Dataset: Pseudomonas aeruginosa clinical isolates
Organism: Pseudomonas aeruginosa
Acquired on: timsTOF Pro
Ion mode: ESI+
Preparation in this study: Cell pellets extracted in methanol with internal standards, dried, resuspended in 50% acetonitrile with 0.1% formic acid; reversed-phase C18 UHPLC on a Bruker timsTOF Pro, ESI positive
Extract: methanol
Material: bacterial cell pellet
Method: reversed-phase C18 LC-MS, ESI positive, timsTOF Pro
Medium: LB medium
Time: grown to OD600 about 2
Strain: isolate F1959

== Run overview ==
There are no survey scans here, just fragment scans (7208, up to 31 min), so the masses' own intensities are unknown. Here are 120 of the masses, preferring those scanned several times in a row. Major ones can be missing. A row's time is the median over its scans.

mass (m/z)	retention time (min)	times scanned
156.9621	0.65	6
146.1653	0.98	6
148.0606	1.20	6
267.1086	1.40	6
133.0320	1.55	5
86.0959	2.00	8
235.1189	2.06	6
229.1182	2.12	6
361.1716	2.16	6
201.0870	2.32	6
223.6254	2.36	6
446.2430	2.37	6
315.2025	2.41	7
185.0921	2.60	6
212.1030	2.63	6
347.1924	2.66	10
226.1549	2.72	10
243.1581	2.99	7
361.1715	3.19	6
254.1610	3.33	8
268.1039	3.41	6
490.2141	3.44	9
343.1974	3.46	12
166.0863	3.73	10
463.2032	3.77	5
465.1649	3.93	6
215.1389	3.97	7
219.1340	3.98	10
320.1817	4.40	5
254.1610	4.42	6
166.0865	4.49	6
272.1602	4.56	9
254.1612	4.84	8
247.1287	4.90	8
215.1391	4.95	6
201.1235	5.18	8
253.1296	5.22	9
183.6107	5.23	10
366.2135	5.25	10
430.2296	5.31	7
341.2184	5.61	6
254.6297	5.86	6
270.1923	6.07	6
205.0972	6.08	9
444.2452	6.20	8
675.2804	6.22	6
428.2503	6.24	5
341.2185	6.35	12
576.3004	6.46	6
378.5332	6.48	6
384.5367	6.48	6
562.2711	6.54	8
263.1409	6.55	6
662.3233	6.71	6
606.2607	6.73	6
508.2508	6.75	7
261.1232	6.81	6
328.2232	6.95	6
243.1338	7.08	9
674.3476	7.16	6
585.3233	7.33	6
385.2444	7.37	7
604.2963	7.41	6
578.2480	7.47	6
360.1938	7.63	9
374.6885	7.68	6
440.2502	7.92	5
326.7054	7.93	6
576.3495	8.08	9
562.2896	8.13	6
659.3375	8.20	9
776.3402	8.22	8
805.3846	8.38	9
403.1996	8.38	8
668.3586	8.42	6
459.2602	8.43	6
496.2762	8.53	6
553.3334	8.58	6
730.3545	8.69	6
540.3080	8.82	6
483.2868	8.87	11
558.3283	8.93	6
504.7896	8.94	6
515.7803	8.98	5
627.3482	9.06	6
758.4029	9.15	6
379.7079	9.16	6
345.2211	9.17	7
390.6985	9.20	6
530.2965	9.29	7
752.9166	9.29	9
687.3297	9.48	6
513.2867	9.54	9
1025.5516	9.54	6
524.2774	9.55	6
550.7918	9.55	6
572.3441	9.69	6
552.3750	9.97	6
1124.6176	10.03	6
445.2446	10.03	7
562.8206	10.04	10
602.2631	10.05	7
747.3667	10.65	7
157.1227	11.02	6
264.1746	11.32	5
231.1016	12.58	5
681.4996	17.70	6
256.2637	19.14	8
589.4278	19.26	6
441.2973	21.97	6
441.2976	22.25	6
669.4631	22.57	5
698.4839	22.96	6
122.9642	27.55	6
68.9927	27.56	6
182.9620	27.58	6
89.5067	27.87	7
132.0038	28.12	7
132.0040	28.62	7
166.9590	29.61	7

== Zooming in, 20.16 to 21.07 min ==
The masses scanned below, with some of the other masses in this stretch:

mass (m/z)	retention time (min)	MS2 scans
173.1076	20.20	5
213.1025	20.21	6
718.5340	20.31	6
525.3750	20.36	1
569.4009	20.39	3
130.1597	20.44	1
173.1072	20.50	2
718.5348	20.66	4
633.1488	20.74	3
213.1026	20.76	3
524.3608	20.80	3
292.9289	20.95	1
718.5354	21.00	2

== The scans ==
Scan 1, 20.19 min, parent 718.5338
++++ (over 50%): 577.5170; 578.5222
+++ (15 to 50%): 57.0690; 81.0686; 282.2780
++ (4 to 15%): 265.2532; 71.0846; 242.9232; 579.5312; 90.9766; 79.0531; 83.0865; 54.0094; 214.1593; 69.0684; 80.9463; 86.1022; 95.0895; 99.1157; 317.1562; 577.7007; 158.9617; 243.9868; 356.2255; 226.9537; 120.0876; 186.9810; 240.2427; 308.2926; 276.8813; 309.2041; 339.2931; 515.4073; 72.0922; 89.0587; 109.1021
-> Level 3: PE 34:1 | C39H76NO8P | [M+H]+.
Peak formulas, by exact mass: 57.0690 = C4H9+; 71.0846 = C5H11+; 83.0865 = C6H11+; 109.1021 = C8H13+; 214.1593 = C15H20N+; 265.2532 = C18H33O+; 282.2780 = C18H36NO+; 577.5170 = C37H69O4+

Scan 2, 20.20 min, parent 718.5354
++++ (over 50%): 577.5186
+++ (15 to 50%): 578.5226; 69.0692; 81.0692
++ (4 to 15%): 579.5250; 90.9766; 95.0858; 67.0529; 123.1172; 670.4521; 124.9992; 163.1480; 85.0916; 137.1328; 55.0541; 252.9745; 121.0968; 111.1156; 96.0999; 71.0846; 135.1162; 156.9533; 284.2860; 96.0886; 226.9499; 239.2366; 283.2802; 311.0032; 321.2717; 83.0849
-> Lipid: PE 34:1 (C39H76NO8P, [M+H]+).
Peak formulas, by exact mass: 55.0541 = C4H7+; 69.0692 = C5H9+; 71.0846 = C5H11+; 81.0692 = C6H9+; 83.0849 = C6H11+; 95.0858 = C7H11+; 123.1172 = C9H15+; 135.1162 = C10H15+; 137.1328 = C10H17+; 156.9533 = CH2O7P+; 163.1480 = C12H19+; 239.2366 = C16H31O+; 577.5186 = C37H69O4+

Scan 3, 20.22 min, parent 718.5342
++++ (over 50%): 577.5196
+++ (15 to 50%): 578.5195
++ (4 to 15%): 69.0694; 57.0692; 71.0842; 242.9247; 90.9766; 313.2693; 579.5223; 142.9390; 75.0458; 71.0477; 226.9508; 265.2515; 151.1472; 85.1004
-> Lipid: PE 34:1 (C39H76NO8P, [M+H]+).
Peak formulas, by exact mass: 57.0692 = C4H9+; 69.0694 = C5H9+; 85.1004 = C6H13+; 265.2515 = C18H33O+; 577.5196 = C37H69O4+

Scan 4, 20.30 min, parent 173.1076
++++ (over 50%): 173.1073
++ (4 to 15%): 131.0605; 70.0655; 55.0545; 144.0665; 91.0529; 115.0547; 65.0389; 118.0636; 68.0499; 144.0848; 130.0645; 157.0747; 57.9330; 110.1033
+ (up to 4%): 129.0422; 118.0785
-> Composition C11H13N2+; not identified further.
Peak formulas, by exact mass: 55.0545 = C4H7+; 65.0389 = C5H5+; 68.0499 = C4H6N+; 70.0655 = C4H8N+; 115.0547 = C9H7+ (C2H6N2 lost); 118.0785 = C9H10+•; 130.0645 = C9H8N+ (C2H5N lost); 131.0605 = C8H7N2+ (C3H6 lost); 173.1073 = C11H13N2+ precursor

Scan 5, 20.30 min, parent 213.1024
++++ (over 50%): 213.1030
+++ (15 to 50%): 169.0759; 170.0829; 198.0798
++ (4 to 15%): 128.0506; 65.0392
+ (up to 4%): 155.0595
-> Putatively Harmine (C13H12N2O, [M+H]+): COc1ccc2c(c1)[nH]c1c(C)nccc12. Class: Alkaloids and derivatives / Harmala alkaloids.
Peak formulas, by exact mass: 128.0506 = C9H6N+ (C4H7NO lost); 155.0595 = C10H7N2+ (C3H6O lost); 169.0759 = C11H9N2+ (C2H4O lost); 198.0798 = C12H10N2O+•; 213.1030 = C13H13N2O+ precursor

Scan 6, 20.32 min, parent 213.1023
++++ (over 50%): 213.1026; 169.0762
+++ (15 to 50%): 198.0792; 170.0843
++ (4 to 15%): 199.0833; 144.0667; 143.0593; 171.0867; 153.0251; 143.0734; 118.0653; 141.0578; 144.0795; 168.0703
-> Tentative: Harmine (C13H12N2O, [M+H]+), COc1ccc2c(c1)[nH]c1c(C)nccc12, or a close isomer. Belongs to Alkaloids and derivatives / Harmala alkaloids.
Peak formulas, by exact mass: 118.0653 = C8H8N+ (C5H5NO lost); 169.0762 = C11H9N2+ (C2H4O lost); 170.0843 = C11H10N2+•; 198.0792 = C12H10N2O+•; 213.1026 = C13H13N2O+ precursor

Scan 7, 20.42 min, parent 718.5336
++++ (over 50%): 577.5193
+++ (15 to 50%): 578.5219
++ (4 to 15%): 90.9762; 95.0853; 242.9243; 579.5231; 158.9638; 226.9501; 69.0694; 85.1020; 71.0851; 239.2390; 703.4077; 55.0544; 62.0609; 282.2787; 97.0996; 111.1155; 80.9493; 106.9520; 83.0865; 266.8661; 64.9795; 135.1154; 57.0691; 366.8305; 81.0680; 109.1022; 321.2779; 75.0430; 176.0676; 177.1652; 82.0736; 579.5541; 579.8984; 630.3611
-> PE 34:1, C39H76NO8P, [M+H]+; phosphatidylethanolamine by its class-specific fragments.
Peak formulas, by exact mass: 55.0544 = C4H7+; 57.0691 = C4H9+; 62.0609 = C2H8NO+; 69.0694 = C5H9+; 71.0851 = C5H11+; 83.0865 = C6H11+; 85.1020 = C6H13+; 95.0853 = C7H11+; 106.9520 = CO4P+; 109.1022 = C8H13+; 282.2787 = C18H36NO+; 321.2779 = C21H37O2+; 577.5193 = C37H69O4+

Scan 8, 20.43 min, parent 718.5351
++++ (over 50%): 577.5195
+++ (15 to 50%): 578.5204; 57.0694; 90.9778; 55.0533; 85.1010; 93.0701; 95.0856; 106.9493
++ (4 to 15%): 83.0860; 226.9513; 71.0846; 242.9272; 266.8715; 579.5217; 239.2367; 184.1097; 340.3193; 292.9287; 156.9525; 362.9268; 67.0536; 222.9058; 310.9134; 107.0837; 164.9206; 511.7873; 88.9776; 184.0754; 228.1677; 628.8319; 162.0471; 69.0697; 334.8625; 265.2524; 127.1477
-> Composition C39H77NO8P+; not identified further. Class: Glycerophospholipids.
Peak formulas, by exact mass: 55.0533 = C4H7+; 57.0694 = C4H9+; 67.0536 = C5H7+; 69.0697 = C5H9+; 71.0846 = C5H11+; 83.0860 = C6H11+; 85.1010 = C6H13+; 93.0701 = C7H9+; 95.0856 = C7H11+; 127.1477 = C9H19+; 156.9525 = CH2O7P+; 184.0754 = C12H10NO+; 184.1097 = C6H19NO3P+; 239.2367 = C16H31O+; 265.2524 = C18H33O+; 577.5195 = C37H69O4+

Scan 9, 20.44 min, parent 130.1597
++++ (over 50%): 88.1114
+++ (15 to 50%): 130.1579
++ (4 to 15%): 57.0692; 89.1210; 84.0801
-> Composition C8H20N+; not identified further. Class: Organonitrogen compounds.
Peak formulas, by exact mass: 57.0692 = C4H9+ (C4H11N lost); 88.1114 = C5H14N+ (C3H6 lost); 130.1579 = C8H20N+ precursor

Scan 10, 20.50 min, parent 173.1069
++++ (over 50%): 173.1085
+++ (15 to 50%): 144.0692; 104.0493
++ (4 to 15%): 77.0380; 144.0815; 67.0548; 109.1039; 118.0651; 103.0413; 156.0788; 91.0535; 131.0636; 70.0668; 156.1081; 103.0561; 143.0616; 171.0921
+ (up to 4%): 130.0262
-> Composition C11H13N2+; not identified further.
Peak formulas, by exact mass: 67.0548 = C5H7+; 77.0380 = C6H5+ (C5H8N2 lost); 91.0535 = C7H7+ (C4H6N2 lost); 103.0413 = C7H5N+•; 104.0493 = C7H6N+ (C4H7N lost); 118.0651 = C8H8N+ (C3H5N lost); 144.0692 = C9H8N2+•; 144.0815 = C10H10N+ (CH3N lost); 173.1085 = C11H13N2+ precursor

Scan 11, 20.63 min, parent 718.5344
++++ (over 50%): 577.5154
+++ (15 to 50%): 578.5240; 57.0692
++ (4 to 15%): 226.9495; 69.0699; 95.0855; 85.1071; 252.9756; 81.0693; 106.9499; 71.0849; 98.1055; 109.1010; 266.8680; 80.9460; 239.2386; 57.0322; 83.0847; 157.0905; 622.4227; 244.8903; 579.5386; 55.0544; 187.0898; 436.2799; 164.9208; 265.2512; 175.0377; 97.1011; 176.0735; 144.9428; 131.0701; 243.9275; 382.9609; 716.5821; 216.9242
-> phosphatidylethanolamine; PE 34:1; C39H76NO8P; [M+H]+.
Peak formulas, by exact mass: 55.0544 = C4H7+; 57.0692 = C4H9+; 69.0699 = C5H9+; 71.0849 = C5H11+; 81.0693 = C6H9+; 83.0847 = C6H11+; 95.0855 = C7H11+; 97.1011 = C7H13+; 109.1010 = C8H13+; 131.0701 = C6H11O3+; 175.0377 = C3H12O6P+

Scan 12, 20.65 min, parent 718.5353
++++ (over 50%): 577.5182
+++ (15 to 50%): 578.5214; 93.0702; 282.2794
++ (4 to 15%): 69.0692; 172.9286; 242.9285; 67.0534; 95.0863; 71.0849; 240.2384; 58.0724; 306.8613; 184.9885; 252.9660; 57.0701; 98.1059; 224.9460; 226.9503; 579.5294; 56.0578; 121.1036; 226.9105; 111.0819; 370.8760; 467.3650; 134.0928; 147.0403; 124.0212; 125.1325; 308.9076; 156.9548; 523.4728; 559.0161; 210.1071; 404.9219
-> phosphatidylethanolamine; PE 34:1; C39H76NO8P; [M+H]+.
Peak formulas, by exact mass: 57.0701 = C4H9+; 67.0534 = C5H7+; 69.0692 = C5H9+; 71.0849 = C5H11+; 93.0702 = C7H9+; 95.0863 = C7H11+; 125.1325 = C9H17+; 282.2794 = C18H36NO+; 467.3650 = C28H52O3P+; 523.4728 = C33H63O4+; 577.5182 = C37H69O4+

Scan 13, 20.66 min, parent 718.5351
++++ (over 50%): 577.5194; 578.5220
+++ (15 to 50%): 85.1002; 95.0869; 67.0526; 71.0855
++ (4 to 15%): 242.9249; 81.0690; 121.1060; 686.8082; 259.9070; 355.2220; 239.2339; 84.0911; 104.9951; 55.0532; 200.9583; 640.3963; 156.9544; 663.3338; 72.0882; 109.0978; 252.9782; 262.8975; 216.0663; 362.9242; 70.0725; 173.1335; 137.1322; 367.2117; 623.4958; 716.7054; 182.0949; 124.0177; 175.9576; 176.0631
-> Fragments are those of a phosphatidylethanolamine. Mass fits PE 34:1, C39H76NO8P, as [M+H]+.
Peak formulas, by exact mass: 71.0855 = C5H11+; 81.0690 = C6H9+; 137.1322 = C10H17+; 156.9544 = CH2O7P+; 173.1335 = C13H17+; 182.0949 = C6H17NO3P+; 216.0663 = C12H10NO3+; 577.5194 = C37H69O4+

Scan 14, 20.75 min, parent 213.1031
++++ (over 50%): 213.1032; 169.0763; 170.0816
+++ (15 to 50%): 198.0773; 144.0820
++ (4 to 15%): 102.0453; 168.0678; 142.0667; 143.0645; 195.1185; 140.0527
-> Neutral formula C13H12N2O ([M+H]+); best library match Harmine, SMILES COc1ccc2c(c1)[nH]c1c(C)nccc12. Class: Harmala alkaloids.
Peak formulas, by exact mass: 168.0678 = C11H8N2+•; 169.0763 = C11H9N2+ (C2H4O lost); 213.1032 = C13H13N2O+ precursor

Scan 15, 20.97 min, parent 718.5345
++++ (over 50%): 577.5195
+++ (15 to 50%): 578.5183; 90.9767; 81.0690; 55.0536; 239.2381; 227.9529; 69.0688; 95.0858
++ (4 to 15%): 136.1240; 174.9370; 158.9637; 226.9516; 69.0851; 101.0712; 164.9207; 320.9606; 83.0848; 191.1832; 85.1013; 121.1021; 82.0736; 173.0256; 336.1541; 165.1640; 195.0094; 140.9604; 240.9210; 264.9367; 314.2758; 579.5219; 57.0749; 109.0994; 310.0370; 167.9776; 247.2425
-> Level 3: PE 34:1 | C39H76NO8P | [M+H]+.
Peak formulas, by exact mass: 55.0536 = C4H7+; 81.0690 = C6H9+; 83.0848 = C6H11+; 85.1013 = C6H13+; 95.0858 = C7H11+; 121.1021 = C9H13+; 165.1640 = C12H21+; 239.2381 = C16H31O+; 247.2425 = C18H31+; 577.5195 = C37H69O4+

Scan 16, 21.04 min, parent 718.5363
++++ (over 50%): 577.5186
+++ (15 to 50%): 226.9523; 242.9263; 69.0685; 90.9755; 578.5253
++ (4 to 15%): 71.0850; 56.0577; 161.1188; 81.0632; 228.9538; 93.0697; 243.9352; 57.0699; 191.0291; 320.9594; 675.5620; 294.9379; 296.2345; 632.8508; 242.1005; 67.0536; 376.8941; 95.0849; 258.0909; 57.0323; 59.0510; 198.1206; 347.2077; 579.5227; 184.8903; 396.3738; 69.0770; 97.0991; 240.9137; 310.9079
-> [M+H]+ of PE 34:1, C39H76NO8P (rule-based lipid annotation).
Peak formulas, by exact mass: 57.0699 = C4H9+; 67.0536 = C5H7+; 71.0850 = C5H11+; 93.0697 = C7H9+; 95.0849 = C7H11+; 296.2345 = C14H35NO3P+; 577.5186 = C37H69O4+; 578.5253 = C33H73NO4P+

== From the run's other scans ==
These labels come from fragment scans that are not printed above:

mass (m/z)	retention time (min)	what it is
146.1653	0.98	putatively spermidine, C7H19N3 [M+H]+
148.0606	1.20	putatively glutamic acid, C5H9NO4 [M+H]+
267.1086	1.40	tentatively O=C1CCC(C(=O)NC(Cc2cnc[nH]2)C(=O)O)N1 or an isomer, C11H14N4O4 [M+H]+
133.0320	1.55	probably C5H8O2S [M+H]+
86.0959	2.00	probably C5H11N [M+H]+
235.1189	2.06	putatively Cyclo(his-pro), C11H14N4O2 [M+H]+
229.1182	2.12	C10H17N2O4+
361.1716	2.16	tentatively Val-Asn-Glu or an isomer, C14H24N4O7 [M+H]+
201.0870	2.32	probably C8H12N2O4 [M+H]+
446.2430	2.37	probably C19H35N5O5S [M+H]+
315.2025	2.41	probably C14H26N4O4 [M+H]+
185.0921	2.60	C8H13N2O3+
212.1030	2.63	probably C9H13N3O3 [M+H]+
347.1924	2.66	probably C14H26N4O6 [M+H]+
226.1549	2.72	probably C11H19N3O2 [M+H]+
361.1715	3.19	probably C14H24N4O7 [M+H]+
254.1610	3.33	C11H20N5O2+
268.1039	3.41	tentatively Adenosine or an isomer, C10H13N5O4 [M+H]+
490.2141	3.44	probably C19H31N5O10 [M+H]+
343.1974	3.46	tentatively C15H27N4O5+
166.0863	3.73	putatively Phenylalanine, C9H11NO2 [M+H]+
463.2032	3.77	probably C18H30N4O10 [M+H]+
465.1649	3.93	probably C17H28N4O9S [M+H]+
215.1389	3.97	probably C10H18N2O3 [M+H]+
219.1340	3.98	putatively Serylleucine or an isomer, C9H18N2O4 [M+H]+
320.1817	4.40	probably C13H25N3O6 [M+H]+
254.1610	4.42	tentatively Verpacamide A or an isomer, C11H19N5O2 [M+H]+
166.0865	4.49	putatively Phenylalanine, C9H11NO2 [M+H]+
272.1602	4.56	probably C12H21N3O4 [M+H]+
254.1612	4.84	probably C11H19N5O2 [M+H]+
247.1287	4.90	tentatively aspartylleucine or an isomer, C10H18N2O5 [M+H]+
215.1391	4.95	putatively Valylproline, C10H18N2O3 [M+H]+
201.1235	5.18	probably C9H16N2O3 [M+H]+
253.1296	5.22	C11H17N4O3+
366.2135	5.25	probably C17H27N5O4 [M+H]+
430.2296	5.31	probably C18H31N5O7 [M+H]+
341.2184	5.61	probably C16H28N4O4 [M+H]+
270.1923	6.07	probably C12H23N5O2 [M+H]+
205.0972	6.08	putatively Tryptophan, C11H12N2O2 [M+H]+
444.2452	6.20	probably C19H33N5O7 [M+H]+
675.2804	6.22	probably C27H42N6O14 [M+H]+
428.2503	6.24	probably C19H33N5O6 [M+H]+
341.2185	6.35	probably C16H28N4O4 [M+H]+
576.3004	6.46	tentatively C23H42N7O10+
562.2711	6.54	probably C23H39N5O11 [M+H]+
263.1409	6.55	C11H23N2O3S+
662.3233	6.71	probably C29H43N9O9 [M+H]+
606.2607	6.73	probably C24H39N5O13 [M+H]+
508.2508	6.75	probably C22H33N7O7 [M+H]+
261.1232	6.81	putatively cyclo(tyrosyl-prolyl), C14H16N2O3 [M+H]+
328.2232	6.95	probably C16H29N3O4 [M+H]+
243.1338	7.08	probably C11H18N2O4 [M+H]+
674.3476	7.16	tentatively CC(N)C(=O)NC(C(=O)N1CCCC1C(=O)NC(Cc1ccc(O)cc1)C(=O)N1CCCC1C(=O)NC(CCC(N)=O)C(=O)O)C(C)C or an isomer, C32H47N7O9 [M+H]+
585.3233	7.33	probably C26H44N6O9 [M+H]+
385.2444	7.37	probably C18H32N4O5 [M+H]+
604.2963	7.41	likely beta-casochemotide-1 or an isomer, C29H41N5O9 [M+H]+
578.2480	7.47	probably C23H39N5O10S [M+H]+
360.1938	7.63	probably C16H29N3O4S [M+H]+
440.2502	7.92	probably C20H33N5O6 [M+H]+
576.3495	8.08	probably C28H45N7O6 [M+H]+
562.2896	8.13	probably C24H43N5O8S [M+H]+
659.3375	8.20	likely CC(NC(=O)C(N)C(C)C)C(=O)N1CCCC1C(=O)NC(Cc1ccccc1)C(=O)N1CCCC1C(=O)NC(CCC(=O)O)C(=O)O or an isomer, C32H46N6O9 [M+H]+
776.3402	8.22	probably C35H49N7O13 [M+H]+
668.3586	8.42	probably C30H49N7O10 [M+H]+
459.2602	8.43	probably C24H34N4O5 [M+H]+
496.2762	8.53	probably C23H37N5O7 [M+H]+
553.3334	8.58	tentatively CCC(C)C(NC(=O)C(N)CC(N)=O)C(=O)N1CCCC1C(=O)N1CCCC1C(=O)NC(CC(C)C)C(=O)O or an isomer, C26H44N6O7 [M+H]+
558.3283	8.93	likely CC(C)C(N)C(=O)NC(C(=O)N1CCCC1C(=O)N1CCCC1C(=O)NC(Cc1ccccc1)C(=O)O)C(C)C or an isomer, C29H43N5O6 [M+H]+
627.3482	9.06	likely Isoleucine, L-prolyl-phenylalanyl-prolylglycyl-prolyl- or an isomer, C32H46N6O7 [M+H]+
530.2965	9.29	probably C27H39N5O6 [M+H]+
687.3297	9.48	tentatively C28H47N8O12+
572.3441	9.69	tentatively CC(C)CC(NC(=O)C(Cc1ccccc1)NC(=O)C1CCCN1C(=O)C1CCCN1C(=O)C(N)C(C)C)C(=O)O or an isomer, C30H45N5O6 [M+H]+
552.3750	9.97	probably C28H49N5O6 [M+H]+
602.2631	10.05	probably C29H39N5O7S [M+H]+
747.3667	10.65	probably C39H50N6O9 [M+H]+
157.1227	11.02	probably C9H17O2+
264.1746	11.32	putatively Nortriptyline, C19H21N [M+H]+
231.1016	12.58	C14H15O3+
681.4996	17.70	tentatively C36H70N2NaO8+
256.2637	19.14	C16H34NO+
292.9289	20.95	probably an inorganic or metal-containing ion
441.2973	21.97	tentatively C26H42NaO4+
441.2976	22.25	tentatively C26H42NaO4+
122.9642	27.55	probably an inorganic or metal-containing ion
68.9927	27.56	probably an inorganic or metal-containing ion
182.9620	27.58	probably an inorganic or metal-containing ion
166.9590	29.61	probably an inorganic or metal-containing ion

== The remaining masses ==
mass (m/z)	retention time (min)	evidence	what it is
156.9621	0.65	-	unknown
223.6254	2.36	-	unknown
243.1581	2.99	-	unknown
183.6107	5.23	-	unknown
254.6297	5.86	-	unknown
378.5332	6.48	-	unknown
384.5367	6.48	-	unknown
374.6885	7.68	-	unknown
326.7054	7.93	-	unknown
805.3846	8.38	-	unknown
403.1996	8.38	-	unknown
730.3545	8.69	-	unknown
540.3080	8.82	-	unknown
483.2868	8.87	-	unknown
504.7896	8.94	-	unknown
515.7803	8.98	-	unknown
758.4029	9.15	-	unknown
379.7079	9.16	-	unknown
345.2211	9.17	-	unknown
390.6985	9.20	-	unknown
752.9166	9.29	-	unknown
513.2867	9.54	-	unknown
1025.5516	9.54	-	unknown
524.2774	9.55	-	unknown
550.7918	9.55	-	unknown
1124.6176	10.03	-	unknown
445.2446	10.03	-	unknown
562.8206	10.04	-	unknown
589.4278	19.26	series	likely an ethoxylated polymer, in a series with steps of C2H4O
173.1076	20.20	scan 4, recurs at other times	C11H13N2+ (perhaps background, or a peak's tail)
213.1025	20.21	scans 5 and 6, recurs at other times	putatively Harmine, C13H12N2O [M+H]+ (perhaps background, or a peak's tail)
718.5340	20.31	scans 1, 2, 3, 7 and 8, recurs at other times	PE 34:1, C39H76NO8P [M+H]+ (perhaps background, or a peak's tail)
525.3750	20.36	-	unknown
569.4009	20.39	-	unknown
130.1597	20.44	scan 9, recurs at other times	C8H20N+ (perhaps background, or a peak's tail)
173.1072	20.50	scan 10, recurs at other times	C11H13N2+ (perhaps background, or a peak's tail)
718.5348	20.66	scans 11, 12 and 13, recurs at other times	PE 34:1, C39H76NO8P [M+H]+ (perhaps background, or a peak's tail)
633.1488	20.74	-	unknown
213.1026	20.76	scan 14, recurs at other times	putatively Harmine, C13H12N2O [M+H]+ (perhaps background, or a peak's tail)
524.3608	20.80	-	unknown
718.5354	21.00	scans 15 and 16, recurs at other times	PE 34:1, C39H76NO8P [M+H]+ (perhaps background, or a peak's tail)
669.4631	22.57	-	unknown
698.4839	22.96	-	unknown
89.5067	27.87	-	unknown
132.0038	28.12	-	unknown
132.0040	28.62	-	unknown